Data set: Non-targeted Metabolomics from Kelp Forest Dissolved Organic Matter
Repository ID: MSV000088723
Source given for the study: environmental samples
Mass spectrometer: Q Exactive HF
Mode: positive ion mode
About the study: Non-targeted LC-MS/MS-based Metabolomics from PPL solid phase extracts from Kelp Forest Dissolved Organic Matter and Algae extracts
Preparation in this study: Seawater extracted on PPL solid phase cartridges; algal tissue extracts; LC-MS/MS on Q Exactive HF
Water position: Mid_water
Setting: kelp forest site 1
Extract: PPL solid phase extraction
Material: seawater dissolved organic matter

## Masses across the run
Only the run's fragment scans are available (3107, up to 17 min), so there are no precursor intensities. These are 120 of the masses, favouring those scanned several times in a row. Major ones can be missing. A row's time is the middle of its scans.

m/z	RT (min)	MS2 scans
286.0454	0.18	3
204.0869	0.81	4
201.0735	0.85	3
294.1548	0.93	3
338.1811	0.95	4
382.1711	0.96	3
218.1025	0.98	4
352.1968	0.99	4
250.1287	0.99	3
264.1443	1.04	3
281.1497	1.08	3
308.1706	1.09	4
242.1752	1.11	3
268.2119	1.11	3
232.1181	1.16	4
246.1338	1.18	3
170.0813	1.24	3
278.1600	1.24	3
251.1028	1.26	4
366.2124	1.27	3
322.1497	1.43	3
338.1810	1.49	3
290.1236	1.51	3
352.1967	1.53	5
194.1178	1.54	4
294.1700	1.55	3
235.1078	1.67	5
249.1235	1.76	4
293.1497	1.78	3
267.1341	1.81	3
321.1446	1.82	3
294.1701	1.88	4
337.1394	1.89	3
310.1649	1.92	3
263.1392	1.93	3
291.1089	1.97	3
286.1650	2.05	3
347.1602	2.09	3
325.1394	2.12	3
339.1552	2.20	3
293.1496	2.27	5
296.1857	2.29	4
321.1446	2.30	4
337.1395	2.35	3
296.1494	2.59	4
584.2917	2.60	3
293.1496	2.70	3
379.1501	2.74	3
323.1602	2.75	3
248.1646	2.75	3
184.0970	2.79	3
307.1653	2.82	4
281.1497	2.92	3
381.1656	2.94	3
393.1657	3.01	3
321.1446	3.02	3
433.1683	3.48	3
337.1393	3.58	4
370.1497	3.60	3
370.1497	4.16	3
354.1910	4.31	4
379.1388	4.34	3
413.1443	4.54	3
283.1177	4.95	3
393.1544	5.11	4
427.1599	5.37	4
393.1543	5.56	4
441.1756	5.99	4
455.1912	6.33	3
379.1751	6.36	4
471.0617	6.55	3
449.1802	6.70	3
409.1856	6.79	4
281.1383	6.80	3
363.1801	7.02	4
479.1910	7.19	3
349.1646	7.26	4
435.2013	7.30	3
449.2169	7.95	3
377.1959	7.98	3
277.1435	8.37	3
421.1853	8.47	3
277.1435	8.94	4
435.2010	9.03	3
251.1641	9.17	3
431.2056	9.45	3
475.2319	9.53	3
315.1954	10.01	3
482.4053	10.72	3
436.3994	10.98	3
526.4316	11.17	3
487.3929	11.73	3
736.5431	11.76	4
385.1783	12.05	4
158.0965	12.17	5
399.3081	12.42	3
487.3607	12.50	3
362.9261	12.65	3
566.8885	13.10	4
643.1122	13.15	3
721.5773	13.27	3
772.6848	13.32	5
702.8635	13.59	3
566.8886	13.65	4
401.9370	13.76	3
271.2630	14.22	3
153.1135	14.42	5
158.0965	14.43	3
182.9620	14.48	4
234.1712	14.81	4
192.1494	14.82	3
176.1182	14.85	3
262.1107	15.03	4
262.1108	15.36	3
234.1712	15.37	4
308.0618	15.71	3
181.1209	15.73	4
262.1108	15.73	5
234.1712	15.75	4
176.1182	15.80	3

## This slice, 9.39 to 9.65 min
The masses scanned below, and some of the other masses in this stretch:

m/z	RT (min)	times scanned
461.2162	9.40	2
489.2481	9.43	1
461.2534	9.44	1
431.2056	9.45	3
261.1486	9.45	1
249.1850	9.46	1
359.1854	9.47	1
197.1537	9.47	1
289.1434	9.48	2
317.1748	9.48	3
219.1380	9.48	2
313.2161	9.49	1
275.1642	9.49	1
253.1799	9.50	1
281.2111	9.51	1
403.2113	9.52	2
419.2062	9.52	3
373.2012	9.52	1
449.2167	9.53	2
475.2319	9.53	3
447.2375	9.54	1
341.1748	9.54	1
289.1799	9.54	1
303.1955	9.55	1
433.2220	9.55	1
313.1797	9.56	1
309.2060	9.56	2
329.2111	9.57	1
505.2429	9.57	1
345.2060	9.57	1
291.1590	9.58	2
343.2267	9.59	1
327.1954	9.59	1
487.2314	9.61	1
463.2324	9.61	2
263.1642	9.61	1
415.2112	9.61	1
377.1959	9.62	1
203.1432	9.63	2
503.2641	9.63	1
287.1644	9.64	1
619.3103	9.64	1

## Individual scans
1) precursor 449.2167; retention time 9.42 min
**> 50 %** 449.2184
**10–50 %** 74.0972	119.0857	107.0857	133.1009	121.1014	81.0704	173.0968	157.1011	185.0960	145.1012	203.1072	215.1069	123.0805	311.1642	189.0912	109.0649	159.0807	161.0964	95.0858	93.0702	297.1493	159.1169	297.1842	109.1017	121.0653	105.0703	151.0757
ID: Ion formula probably C24H33O8+.
Peaks: m/z 81.0704 C6H9+; m/z 93.0702 C7H9+; m/z 95.0858 C7H11+; m/z 105.0703 C8H9+; m/z 107.0857 C8H11+; m/z 109.0649 C7H9O+; m/z 109.1017 C8H13+; m/z 119.0857 C9H11+; m/z 121.0653 C8H9O+; m/z 121.1014 C9H13+; m/z 123.0805 C8H11O+; m/z 133.1009 C10H13+; m/z 145.1012 C11H13+; m/z 151.0757 C9H11O2+; m/z 157.1011 C12H13+; m/z 159.0807 C11H11O+; m/z 159.1169 C12H15+; m/z 161.0964 C11H13O+; m/z 173.0968 C12H13O+; m/z 185.0960 C13H13O+; m/z 189.0912 C12H13O2+; m/z 203.1072 C13H15O2+; m/z 215.1069 C14H15O2+; m/z 297.1493 C19H21O3+; m/z 311.1642 C20H23O3+; m/z 449.2184 C24H33O8+ (precursor)

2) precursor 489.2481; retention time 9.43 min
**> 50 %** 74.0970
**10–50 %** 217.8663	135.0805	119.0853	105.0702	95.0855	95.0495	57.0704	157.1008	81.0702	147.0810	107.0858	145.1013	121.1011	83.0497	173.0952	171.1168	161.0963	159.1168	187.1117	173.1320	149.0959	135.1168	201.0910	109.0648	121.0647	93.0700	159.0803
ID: Ion formula probably C27H37O8+.
Peaks: m/z 57.0704 C4H9+; m/z 81.0702 C6H9+; m/z 83.0497 C5H7O+; m/z 93.0700 C7H9+; m/z 95.0495 C6H7O+; m/z 95.0855 C7H11+; m/z 105.0702 C8H9+; m/z 107.0858 C8H11+; m/z 109.0648 C7H9O+; m/z 119.0853 C9H11+; m/z 121.0647 C8H9O+; m/z 121.1011 C9H13+; m/z 135.0805 C9H11O+; m/z 135.1168 C10H15+; m/z 145.1013 C11H13+; m/z 147.0810 C10H11O+; m/z 149.0959 C10H13O+; m/z 157.1008 C12H13+; m/z 159.0803 C11H11O+; m/z 159.1168 C12H15+; m/z 161.0963 C11H13O+; m/z 171.1168 C13H15+; m/z 173.1320 C13H17+; m/z 187.1117 C13H15O+; m/z 201.0910 C13H13O2+

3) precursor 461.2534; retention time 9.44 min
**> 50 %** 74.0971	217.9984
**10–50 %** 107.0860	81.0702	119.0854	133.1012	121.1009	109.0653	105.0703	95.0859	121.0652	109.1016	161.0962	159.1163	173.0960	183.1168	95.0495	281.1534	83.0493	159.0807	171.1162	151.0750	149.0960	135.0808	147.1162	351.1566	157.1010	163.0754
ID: Ion formula probably C26H37O7+.
Peaks: m/z 81.0702 C6H9+; m/z 83.0493 C5H7O+; m/z 95.0495 C6H7O+; m/z 95.0859 C7H11+; m/z 105.0703 C8H9+; m/z 107.0860 C8H11+; m/z 109.0653 C7H9O+; m/z 109.1016 C8H13+; m/z 119.0854 C9H11+; m/z 121.0652 C8H9O+; m/z 121.1009 C9H13+; m/z 133.1012 C10H13+; m/z 135.0808 C9H11O+; m/z 147.1162 C11H15+; m/z 149.0960 C10H13O+; m/z 151.0750 C9H11O2+; m/z 157.1010 C12H13+; m/z 159.0807 C11H11O+; m/z 159.1163 C12H15+; m/z 161.0962 C11H13O+; m/z 163.0754 C10H11O2+; m/z 171.1162 C13H15+; m/z 173.0960 C12H13O+; m/z 183.1168 C14H15+; m/z 281.1534 C19H21O2+

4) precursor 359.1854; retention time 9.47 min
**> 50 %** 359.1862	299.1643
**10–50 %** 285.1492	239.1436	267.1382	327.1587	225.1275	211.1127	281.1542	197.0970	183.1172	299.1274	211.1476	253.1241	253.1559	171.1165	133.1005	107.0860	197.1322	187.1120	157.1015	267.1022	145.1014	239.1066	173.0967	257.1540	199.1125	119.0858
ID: The ion is C21H27O5+.
Peaks: m/z 107.0860 C8H11+; m/z 119.0858 C9H11+; m/z 133.1005 C10H13+; m/z 145.1014 C11H13+; m/z 157.1015 C12H13+; m/z 171.1165 C13H15+; m/z 173.0967 C12H13O+; m/z 183.1172 C14H15+; m/z 187.1120 C13H15O+; m/z 197.0970 C14H13O+; m/z 197.1322 C15H17+; m/z 199.1125 C14H15O+; m/z 211.1127 C15H15O+; m/z 211.1476 C16H19+; m/z 225.1275 C16H17O+; m/z 239.1066 C16H15O2+; m/z 239.1436 C17H19O+; m/z 257.1540 C17H21O2+; m/z 267.1382 C18H19O2+; m/z 281.1542 C19H21O2+; m/z 285.1492 C18H21O3+; m/z 299.1274 C18H19O4+; m/z 299.1643 C19H23O3+; m/z 327.1587 C20H23O4+; m/z 359.1862 C21H27O5+ (precursor)

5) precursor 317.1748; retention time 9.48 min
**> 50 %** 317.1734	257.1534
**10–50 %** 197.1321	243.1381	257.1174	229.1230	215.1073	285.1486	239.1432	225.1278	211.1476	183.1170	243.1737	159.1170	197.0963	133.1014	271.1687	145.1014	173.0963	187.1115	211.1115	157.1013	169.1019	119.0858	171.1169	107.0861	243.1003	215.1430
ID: The ion is C19H25O4+.
Peaks: m/z 107.0861 C8H11+; m/z 119.0858 C9H11+; m/z 133.1014 C10H13+; m/z 145.1014 C11H13+; m/z 157.1013 C12H13+; m/z 159.1170 C12H15+; m/z 169.1019 C13H13+; m/z 171.1169 C13H15+; m/z 173.0963 C12H13O+; m/z 183.1170 C14H15+; m/z 187.1115 C13H15O+; m/z 197.0963 C14H13O+; m/z 197.1321 C15H17+; m/z 211.1115 C15H15O+; m/z 211.1476 C16H19+; m/z 215.1073 C14H15O2+; m/z 215.1430 C15H19O+; m/z 225.1278 C16H17O+; m/z 229.1230 C15H17O2+; m/z 239.1432 C17H19O+; m/z 243.1381 C16H19O2+; m/z 257.1174 C16H17O3+; m/z 257.1534 C17H21O2+; m/z 285.1486 C18H21O3+; m/z 317.1734 C19H25O4+ (precursor)

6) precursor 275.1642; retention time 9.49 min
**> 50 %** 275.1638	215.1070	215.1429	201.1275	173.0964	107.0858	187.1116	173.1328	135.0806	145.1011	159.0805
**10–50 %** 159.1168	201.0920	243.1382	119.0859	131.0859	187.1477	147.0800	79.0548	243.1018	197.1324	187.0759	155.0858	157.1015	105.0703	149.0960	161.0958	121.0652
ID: The ion is C17H23O3+.
Peaks: m/z 79.0548 C6H7+; m/z 105.0703 C8H9+; m/z 107.0858 C8H11+; m/z 119.0859 C9H11+; m/z 121.0652 C8H9O+; m/z 131.0859 C10H11+; m/z 135.0806 C9H11O+; m/z 145.1011 C11H13+; m/z 147.0800 C10H11O+; m/z 149.0960 C10H13O+; m/z 155.0858 C12H11+; m/z 157.1015 C12H13+; m/z 159.0805 C11H11O+; m/z 159.1168 C12H15+; m/z 161.0958 C11H13O+; m/z 173.0964 C12H13O+; m/z 173.1328 C13H17+; m/z 187.0759 C12H11O2+; m/z 187.1116 C13H15O+; m/z 187.1477 C14H19+; m/z 197.1324 C15H17+; m/z 201.0920 C13H13O2+; m/z 201.1275 C14H17O+; m/z 215.1070 C14H15O2+; m/z 215.1429 C15H19O+; m/z 243.1382 C16H19O2+; m/z 275.1638 C17H23O3+ (precursor)

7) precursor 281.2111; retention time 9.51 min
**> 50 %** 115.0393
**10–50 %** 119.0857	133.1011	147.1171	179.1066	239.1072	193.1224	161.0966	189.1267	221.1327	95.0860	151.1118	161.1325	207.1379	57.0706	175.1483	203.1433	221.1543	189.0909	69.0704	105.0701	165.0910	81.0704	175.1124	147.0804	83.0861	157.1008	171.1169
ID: The ion is C17H29O3+.
Peaks: m/z 57.0706 C4H9+; m/z 69.0704 C5H9+; m/z 81.0704 C6H9+; m/z 83.0861 C6H11+; m/z 95.0860 C7H11+; m/z 105.0701 C8H9+; m/z 115.0393 C5H7O3+; m/z 119.0857 C9H11+; m/z 133.1011 C10H13+; m/z 147.0804 C10H11O+; m/z 147.1171 C11H15+; m/z 151.1118 C10H15O+; m/z 161.1325 C12H17+; m/z 165.0910 C10H13O2+; m/z 175.1483 C13H19+; m/z 179.1066 C11H15O2+; m/z 193.1224 C12H17O2+; m/z 203.1433 C14H19O+; m/z 207.1379 C13H19O2+; m/z 221.1543 C14H21O2+

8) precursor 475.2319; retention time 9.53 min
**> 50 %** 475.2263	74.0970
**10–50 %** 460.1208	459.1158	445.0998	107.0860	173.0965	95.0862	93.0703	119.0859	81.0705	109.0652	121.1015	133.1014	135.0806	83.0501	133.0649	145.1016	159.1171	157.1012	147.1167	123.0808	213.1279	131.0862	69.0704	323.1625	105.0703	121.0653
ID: Ion formula probably C26H35O8+. This scan alone may not settle the call.
Peaks: m/z 69.0704 C5H9+; m/z 81.0705 C6H9+; m/z 83.0501 C5H7O+; m/z 93.0703 C7H9+; m/z 95.0862 C7H11+; m/z 105.0703 C8H9+; m/z 107.0860 C8H11+; m/z 109.0652 C7H9O+; m/z 119.0859 C9H11+; m/z 121.0653 C8H9O+; m/z 121.1015 C9H13+; m/z 123.0808 C8H11O+; m/z 131.0862 C10H11+; m/z 133.0649 C9H9O+; m/z 133.1014 C10H13+; m/z 135.0806 C9H11O+; m/z 145.1016 C11H13+; m/z 147.1167 C11H15+; m/z 157.1012 C12H13+; m/z 159.1171 C12H15+; m/z 173.0965 C12H13O+; m/z 213.1279 C15H17O+

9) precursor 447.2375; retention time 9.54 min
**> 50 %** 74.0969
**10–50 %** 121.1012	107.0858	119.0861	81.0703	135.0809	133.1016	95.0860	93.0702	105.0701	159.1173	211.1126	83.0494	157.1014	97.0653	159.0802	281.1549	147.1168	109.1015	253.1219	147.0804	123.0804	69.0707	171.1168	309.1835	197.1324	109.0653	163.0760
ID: The ion is C25H35O7+.
Peaks: m/z 69.0707 C5H9+; m/z 81.0703 C6H9+; m/z 83.0494 C5H7O+; m/z 93.0702 C7H9+; m/z 95.0860 C7H11+; m/z 97.0653 C6H9O+; m/z 105.0701 C8H9+; m/z 107.0858 C8H11+; m/z 109.0653 C7H9O+; m/z 109.1015 C8H13+; m/z 119.0861 C9H11+; m/z 121.1012 C9H13+; m/z 123.0804 C8H11O+; m/z 133.1016 C10H13+; m/z 135.0809 C9H11O+; m/z 147.0804 C10H11O+; m/z 147.1168 C11H15+; m/z 157.1014 C12H13+; m/z 159.0802 C11H11O+; m/z 159.1173 C12H15+; m/z 163.0760 C10H11O2+; m/z 171.1168 C13H15+; m/z 197.1324 C15H17+; m/z 211.1126 C15H15O+; m/z 253.1219 C17H17O2+; m/z 281.1549 C19H21O2+

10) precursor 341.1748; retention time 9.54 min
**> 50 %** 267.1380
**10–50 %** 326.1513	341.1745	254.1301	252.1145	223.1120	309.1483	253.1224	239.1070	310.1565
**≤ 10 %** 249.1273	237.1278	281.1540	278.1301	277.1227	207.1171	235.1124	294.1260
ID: The ion is C21H25O4+.
Peaks: m/z 207.1171 C16H15+; m/z 223.1120 C16H15O+; m/z 235.1124 C17H15O+; m/z 237.1278 C17H17O+; m/z 239.1070 C16H15O2+; m/z 249.1273 C18H17O+; m/z 252.1145 C17H16O2+•; m/z 253.1224 C17H17O2+; m/z 254.1301 C17H18O2+•; m/z 267.1380 C18H19O2+; m/z 277.1227 C19H17O2+; m/z 281.1540 C19H21O2+; m/z 309.1483 C20H21O3+; m/z 310.1565 C20H22O3+•; m/z 326.1513 C20H22O4+•; m/z 341.1745 C21H25O4+ (precursor)

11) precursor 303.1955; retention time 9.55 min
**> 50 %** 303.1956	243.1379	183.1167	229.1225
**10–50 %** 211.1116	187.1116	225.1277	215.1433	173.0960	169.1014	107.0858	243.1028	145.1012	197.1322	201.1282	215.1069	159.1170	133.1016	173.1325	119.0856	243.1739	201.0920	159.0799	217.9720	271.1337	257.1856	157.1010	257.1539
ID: The ion is C19H27O3+.
Peaks: m/z 107.0858 C8H11+; m/z 119.0856 C9H11+; m/z 133.1016 C10H13+; m/z 145.1012 C11H13+; m/z 157.1010 C12H13+; m/z 159.0799 C11H11O+; m/z 159.1170 C12H15+; m/z 169.1014 C13H13+; m/z 173.0960 C12H13O+; m/z 173.1325 C13H17+; m/z 183.1167 C14H15+; m/z 187.1116 C13H15O+; m/z 197.1322 C15H17+; m/z 201.0920 C13H13O2+; m/z 201.1282 C14H17O+; m/z 215.1069 C14H15O2+; m/z 215.1433 C15H19O+; m/z 225.1277 C16H17O+; m/z 229.1225 C15H17O2+; m/z 243.1379 C16H19O2+; m/z 243.1739 C17H23O+; m/z 257.1539 C17H21O2+; m/z 303.1956 C19H27O3+ (precursor)

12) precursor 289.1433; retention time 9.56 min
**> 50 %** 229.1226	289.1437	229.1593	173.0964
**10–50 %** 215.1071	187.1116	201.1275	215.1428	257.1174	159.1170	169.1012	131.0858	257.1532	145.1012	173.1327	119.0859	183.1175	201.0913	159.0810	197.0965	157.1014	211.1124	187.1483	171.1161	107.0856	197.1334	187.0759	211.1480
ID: The ion is C17H21O4+.
Peaks: m/z 107.0856 C8H11+; m/z 119.0859 C9H11+; m/z 131.0858 C10H11+; m/z 145.1012 C11H13+; m/z 157.1014 C12H13+; m/z 159.0810 C11H11O+; m/z 159.1170 C12H15+; m/z 169.1012 C13H13+; m/z 171.1161 C13H15+; m/z 173.0964 C12H13O+; m/z 173.1327 C13H17+; m/z 183.1175 C14H15+; m/z 187.0759 C12H11O2+; m/z 187.1116 C13H15O+; m/z 187.1483 C14H19+; m/z 197.0965 C14H13O+; m/z 197.1334 C15H17+; m/z 201.0913 C13H13O2+; m/z 201.1275 C14H17O+; m/z 211.1124 C15H15O+; m/z 211.1480 C16H19+; m/z 215.1071 C14H15O2+; m/z 215.1428 C15H19O+; m/z 229.1226 C15H17O2+; m/z 257.1174 C16H17O3+; m/z 289.1437 C17H21O4+ (precursor)

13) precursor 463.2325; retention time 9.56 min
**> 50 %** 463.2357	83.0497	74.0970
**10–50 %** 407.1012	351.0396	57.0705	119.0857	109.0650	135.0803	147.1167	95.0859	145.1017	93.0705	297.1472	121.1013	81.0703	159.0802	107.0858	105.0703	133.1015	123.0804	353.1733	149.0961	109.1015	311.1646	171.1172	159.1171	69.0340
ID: Ion formula probably C25H35O8+.
Peaks: m/z 57.0705 C4H9+; m/z 69.0340 C4H5O+; m/z 81.0703 C6H9+; m/z 83.0497 C5H7O+; m/z 93.0705 C7H9+; m/z 95.0859 C7H11+; m/z 105.0703 C8H9+; m/z 107.0858 C8H11+; m/z 109.0650 C7H9O+; m/z 109.1015 C8H13+; m/z 119.0857 C9H11+; m/z 121.1013 C9H13+; m/z 123.0804 C8H11O+; m/z 133.1015 C10H13+; m/z 135.0803 C9H11O+; m/z 145.1017 C11H13+; m/z 147.1167 C11H15+; m/z 149.0961 C10H13O+; m/z 159.0802 C11H11O+; m/z 159.1171 C12H15+; m/z 171.1172 C13H15+; m/z 311.1646 C20H23O3+; m/z 463.2357 C25H35O8+ (precursor)

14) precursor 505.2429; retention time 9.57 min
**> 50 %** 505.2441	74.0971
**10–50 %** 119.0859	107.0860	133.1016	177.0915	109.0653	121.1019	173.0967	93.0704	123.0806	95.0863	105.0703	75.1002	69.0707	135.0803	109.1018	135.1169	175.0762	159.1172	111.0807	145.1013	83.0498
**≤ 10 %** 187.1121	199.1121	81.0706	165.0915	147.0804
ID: Ion formula probably C27H37O9+.
Peaks: m/z 69.0707 C5H9+; m/z 81.0706 C6H9+; m/z 83.0498 C5H7O+; m/z 93.0704 C7H9+; m/z 95.0863 C7H11+; m/z 105.0703 C8H9+; m/z 107.0860 C8H11+; m/z 109.0653 C7H9O+; m/z 109.1018 C8H13+; m/z 111.0807 C7H11O+; m/z 119.0859 C9H11+; m/z 121.1019 C9H13+; m/z 123.0806 C8H11O+; m/z 133.1016 C10H13+; m/z 135.0803 C9H11O+; m/z 135.1169 C10H15+; m/z 145.1013 C11H13+; m/z 147.0804 C10H11O+; m/z 159.1172 C12H15+; m/z 165.0915 C10H13O2+; m/z 173.0967 C12H13O+; m/z 175.0762 C11H11O2+; m/z 177.0915 C11H13O2+; m/z 187.1121 C13H15O+; m/z 199.1121 C14H15O+; m/z 505.2441 C27H37O9+ (precursor)

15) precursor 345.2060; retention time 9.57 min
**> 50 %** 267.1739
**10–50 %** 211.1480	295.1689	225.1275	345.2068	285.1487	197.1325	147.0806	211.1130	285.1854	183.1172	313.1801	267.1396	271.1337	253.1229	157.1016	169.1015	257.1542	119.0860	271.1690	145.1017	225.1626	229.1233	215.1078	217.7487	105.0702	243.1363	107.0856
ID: The ion is C21H29O4+.
Peaks: m/z 105.0702 C8H9+; m/z 107.0856 C8H11+; m/z 119.0860 C9H11+; m/z 145.1017 C11H13+; m/z 147.0806 C10H11O+; m/z 157.1016 C12H13+; m/z 169.1015 C13H13+; m/z 183.1172 C14H15+; m/z 197.1325 C15H17+; m/z 211.1130 C15H15O+; m/z 211.1480 C16H19+; m/z 215.1078 C14H15O2+; m/z 225.1275 C16H17O+; m/z 229.1233 C15H17O2+; m/z 257.1542 C17H21O2+; m/z 267.1739 C19H23O+; m/z 271.1337 C17H19O3+; m/z 271.1690 C18H23O2+; m/z 285.1487 C18H21O3+; m/z 285.1854 C19H25O2+; m/z 295.1689 C20H23O2+; m/z 313.1801 C20H25O3+; m/z 345.2068 C21H29O4+ (precursor)

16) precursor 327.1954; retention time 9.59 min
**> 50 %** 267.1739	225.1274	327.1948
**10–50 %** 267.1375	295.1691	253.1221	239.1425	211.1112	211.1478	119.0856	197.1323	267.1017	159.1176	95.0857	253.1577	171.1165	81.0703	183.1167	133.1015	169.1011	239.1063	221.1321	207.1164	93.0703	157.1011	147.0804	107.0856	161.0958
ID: The ion is C21H27O3+.
Peaks: m/z 81.0703 C6H9+; m/z 93.0703 C7H9+; m/z 95.0857 C7H11+; m/z 107.0856 C8H11+; m/z 119.0856 C9H11+; m/z 133.1015 C10H13+; m/z 147.0804 C10H11O+; m/z 157.1011 C12H13+; m/z 159.1176 C12H15+; m/z 161.0958 C11H13O+; m/z 169.1011 C13H13+; m/z 171.1165 C13H15+; m/z 183.1167 C14H15+; m/z 197.1323 C15H17+; m/z 207.1164 C16H15+; m/z 211.1112 C15H15O+; m/z 211.1478 C16H19+; m/z 221.1321 C17H17+; m/z 225.1274 C16H17O+; m/z 239.1063 C16H15O2+; m/z 239.1425 C17H19O+; m/z 253.1221 C17H17O2+; m/z 267.1375 C18H19O2+; m/z 267.1739 C19H23O+; m/z 295.1691 C20H23O2+; m/z 327.1948 C21H27O3+ (precursor)

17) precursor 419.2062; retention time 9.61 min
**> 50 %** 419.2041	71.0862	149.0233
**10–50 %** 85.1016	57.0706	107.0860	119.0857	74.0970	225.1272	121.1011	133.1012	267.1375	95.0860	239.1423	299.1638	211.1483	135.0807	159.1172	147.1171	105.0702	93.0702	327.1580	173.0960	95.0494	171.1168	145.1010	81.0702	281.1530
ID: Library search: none. Formula: undetermined. Neutral losses: C6H12O6 to 239.1423. Small ions: 173.0960 C12H13O+, 171.1168 C13H15+, 159.1172 C12H15+, 147.1171 C11H15+, 145.1010 C11H13+, 135.0807 C9H11O+, 133.1012 C10H13+, 121.1011 C9H13+, 119.0857 C9H11+, 107.0860 C8H11+, 105.0702 C8H9+, 95.0860 C7H11+, 95.0494 C6H7O+, 93.0702 C7H9+, 85.1016 C6H13+, 81.0702 C6H9+, 74.0970 C4H12N+, 71.0862 C5H11+.

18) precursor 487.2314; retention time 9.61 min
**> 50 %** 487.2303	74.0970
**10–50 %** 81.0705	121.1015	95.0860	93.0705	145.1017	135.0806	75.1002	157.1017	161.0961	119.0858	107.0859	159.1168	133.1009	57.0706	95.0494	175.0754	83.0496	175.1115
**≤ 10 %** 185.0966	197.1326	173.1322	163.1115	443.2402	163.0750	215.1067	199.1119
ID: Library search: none. Formula: undetermined. Small ions: 173.1322 C13H17+, 163.1115 C11H15O+, 161.0961 C11H13O+, 159.1168 C12H15+, 157.1017 C12H13+, 145.1017 C11H13+, 135.0806 C9H11O+, 121.1015 C9H13+, 119.0858 C9H11+, 107.0859 C8H11+, 95.0860 C7H11+, 95.0494 C6H7O+, 93.0705 C7H9+, 83.0496 C5H7O+, 81.0705 C6H9+, 74.0970 C4H12N+.

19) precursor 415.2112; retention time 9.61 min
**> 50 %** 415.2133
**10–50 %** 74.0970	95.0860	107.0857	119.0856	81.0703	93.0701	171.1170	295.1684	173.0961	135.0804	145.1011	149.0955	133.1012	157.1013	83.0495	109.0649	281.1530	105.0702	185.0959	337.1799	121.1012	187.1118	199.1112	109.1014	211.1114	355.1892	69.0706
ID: Ion formula probably C24H31O6+.
Peaks: m/z 69.0706 C5H9+; m/z 81.0703 C6H9+; m/z 83.0495 C5H7O+; m/z 93.0701 C7H9+; m/z 95.0860 C7H11+; m/z 105.0702 C8H9+; m/z 107.0857 C8H11+; m/z 109.0649 C7H9O+; m/z 109.1014 C8H13+; m/z 119.0856 C9H11+; m/z 121.1012 C9H13+; m/z 133.1012 C10H13+; m/z 135.0804 C9H11O+; m/z 145.1011 C11H13+; m/z 149.0955 C10H13O+; m/z 157.1013 C12H13+; m/z 171.1170 C13H15+; m/z 173.0961 C12H13O+; m/z 185.0959 C13H13O+; m/z 187.1118 C13H15O+; m/z 199.1112 C14H15O+; m/z 211.1114 C15H15O+; m/z 337.1799 C22H25O3+; m/z 415.2133 C24H31O6+ (precursor)

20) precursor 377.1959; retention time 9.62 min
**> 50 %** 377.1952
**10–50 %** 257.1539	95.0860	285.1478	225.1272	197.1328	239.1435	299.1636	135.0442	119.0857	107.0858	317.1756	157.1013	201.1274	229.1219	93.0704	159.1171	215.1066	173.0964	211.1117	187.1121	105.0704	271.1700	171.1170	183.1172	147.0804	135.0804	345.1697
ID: Ion C21H29O6+, likely [M+H]+ of C21H28O6; structure open.
Chance of each structure for C21H28O6 [M+H]+: picrasin B, COC1=C(C)C2CC(=O)OC3CC4C(C)CC(O)C(=O)C4(C)C(C1=O)C32C, p=8%; COC1=C(C)C2CC(=O)OC3CC4CCC(OC)C(=O)C4(C)C(C1=O)C32C, p=5%; other, p=87%
Peaks: m/z 93.0704 C7H9+; m/z 95.0860 C7H11+; m/z 105.0704 C8H9+; m/z 107.0858 C8H11+; m/z 119.0857 C9H11+; m/z 135.0442 C8H7O2+; m/z 135.0804 C9H11O+; m/z 147.0804 C10H11O+; m/z 157.1013 C12H13+; m/z 159.1171 C12H15+; m/z 171.1170 C13H15+; m/z 173.0964 C12H13O+; m/z 183.1172 C14H15+; m/z 187.1121 C13H15O+; m/z 197.1328 C15H17+; m/z 201.1274 C14H17O+; m/z 211.1117 C15H15O+; m/z 215.1066 C14H15O2+; m/z 225.1272 C16H17O+; m/z 229.1219 C15H17O2+; m/z 239.1435 C17H19O+; m/z 257.1539 C17H21O2+; m/z 271.1700 C18H23O2+; m/z 317.1756 C19H25O4+; m/z 345.1697 C20H25O5+; m/z 377.1952 C21H29O6+ (precursor)

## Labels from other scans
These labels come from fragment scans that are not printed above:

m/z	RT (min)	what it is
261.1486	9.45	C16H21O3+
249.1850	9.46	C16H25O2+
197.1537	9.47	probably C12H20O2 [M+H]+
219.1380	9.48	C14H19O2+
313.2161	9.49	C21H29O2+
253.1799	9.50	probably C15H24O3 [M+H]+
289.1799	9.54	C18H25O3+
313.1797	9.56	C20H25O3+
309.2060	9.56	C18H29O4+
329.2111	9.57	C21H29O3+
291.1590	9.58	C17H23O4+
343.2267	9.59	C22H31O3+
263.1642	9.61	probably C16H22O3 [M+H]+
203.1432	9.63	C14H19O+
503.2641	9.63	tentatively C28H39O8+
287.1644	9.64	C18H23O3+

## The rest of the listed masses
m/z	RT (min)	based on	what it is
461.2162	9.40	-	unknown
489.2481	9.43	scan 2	tentatively C27H37O8+
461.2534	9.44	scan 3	tentatively C26H37O7+
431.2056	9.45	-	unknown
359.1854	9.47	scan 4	C21H27O5+
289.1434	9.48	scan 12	C17H21O4+
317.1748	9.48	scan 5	C19H25O4+
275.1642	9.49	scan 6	C17H23O3+
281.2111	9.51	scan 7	C17H29O3+
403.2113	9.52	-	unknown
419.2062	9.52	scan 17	unknown
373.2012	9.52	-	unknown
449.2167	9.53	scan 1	tentatively C24H33O8+
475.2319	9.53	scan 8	tentatively C26H35O8+
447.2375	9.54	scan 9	C25H35O7+
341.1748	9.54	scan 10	C21H25O4+
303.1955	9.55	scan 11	C19H27O3+
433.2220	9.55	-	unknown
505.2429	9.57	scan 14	tentatively C27H37O9+
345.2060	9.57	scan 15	C21H29O4+
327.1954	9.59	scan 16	C21H27O3+
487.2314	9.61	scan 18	unknown
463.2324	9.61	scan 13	tentatively C25H35O8+
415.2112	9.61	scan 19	tentatively C24H31O6+
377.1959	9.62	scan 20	probably C21H28O6 [M+H]+
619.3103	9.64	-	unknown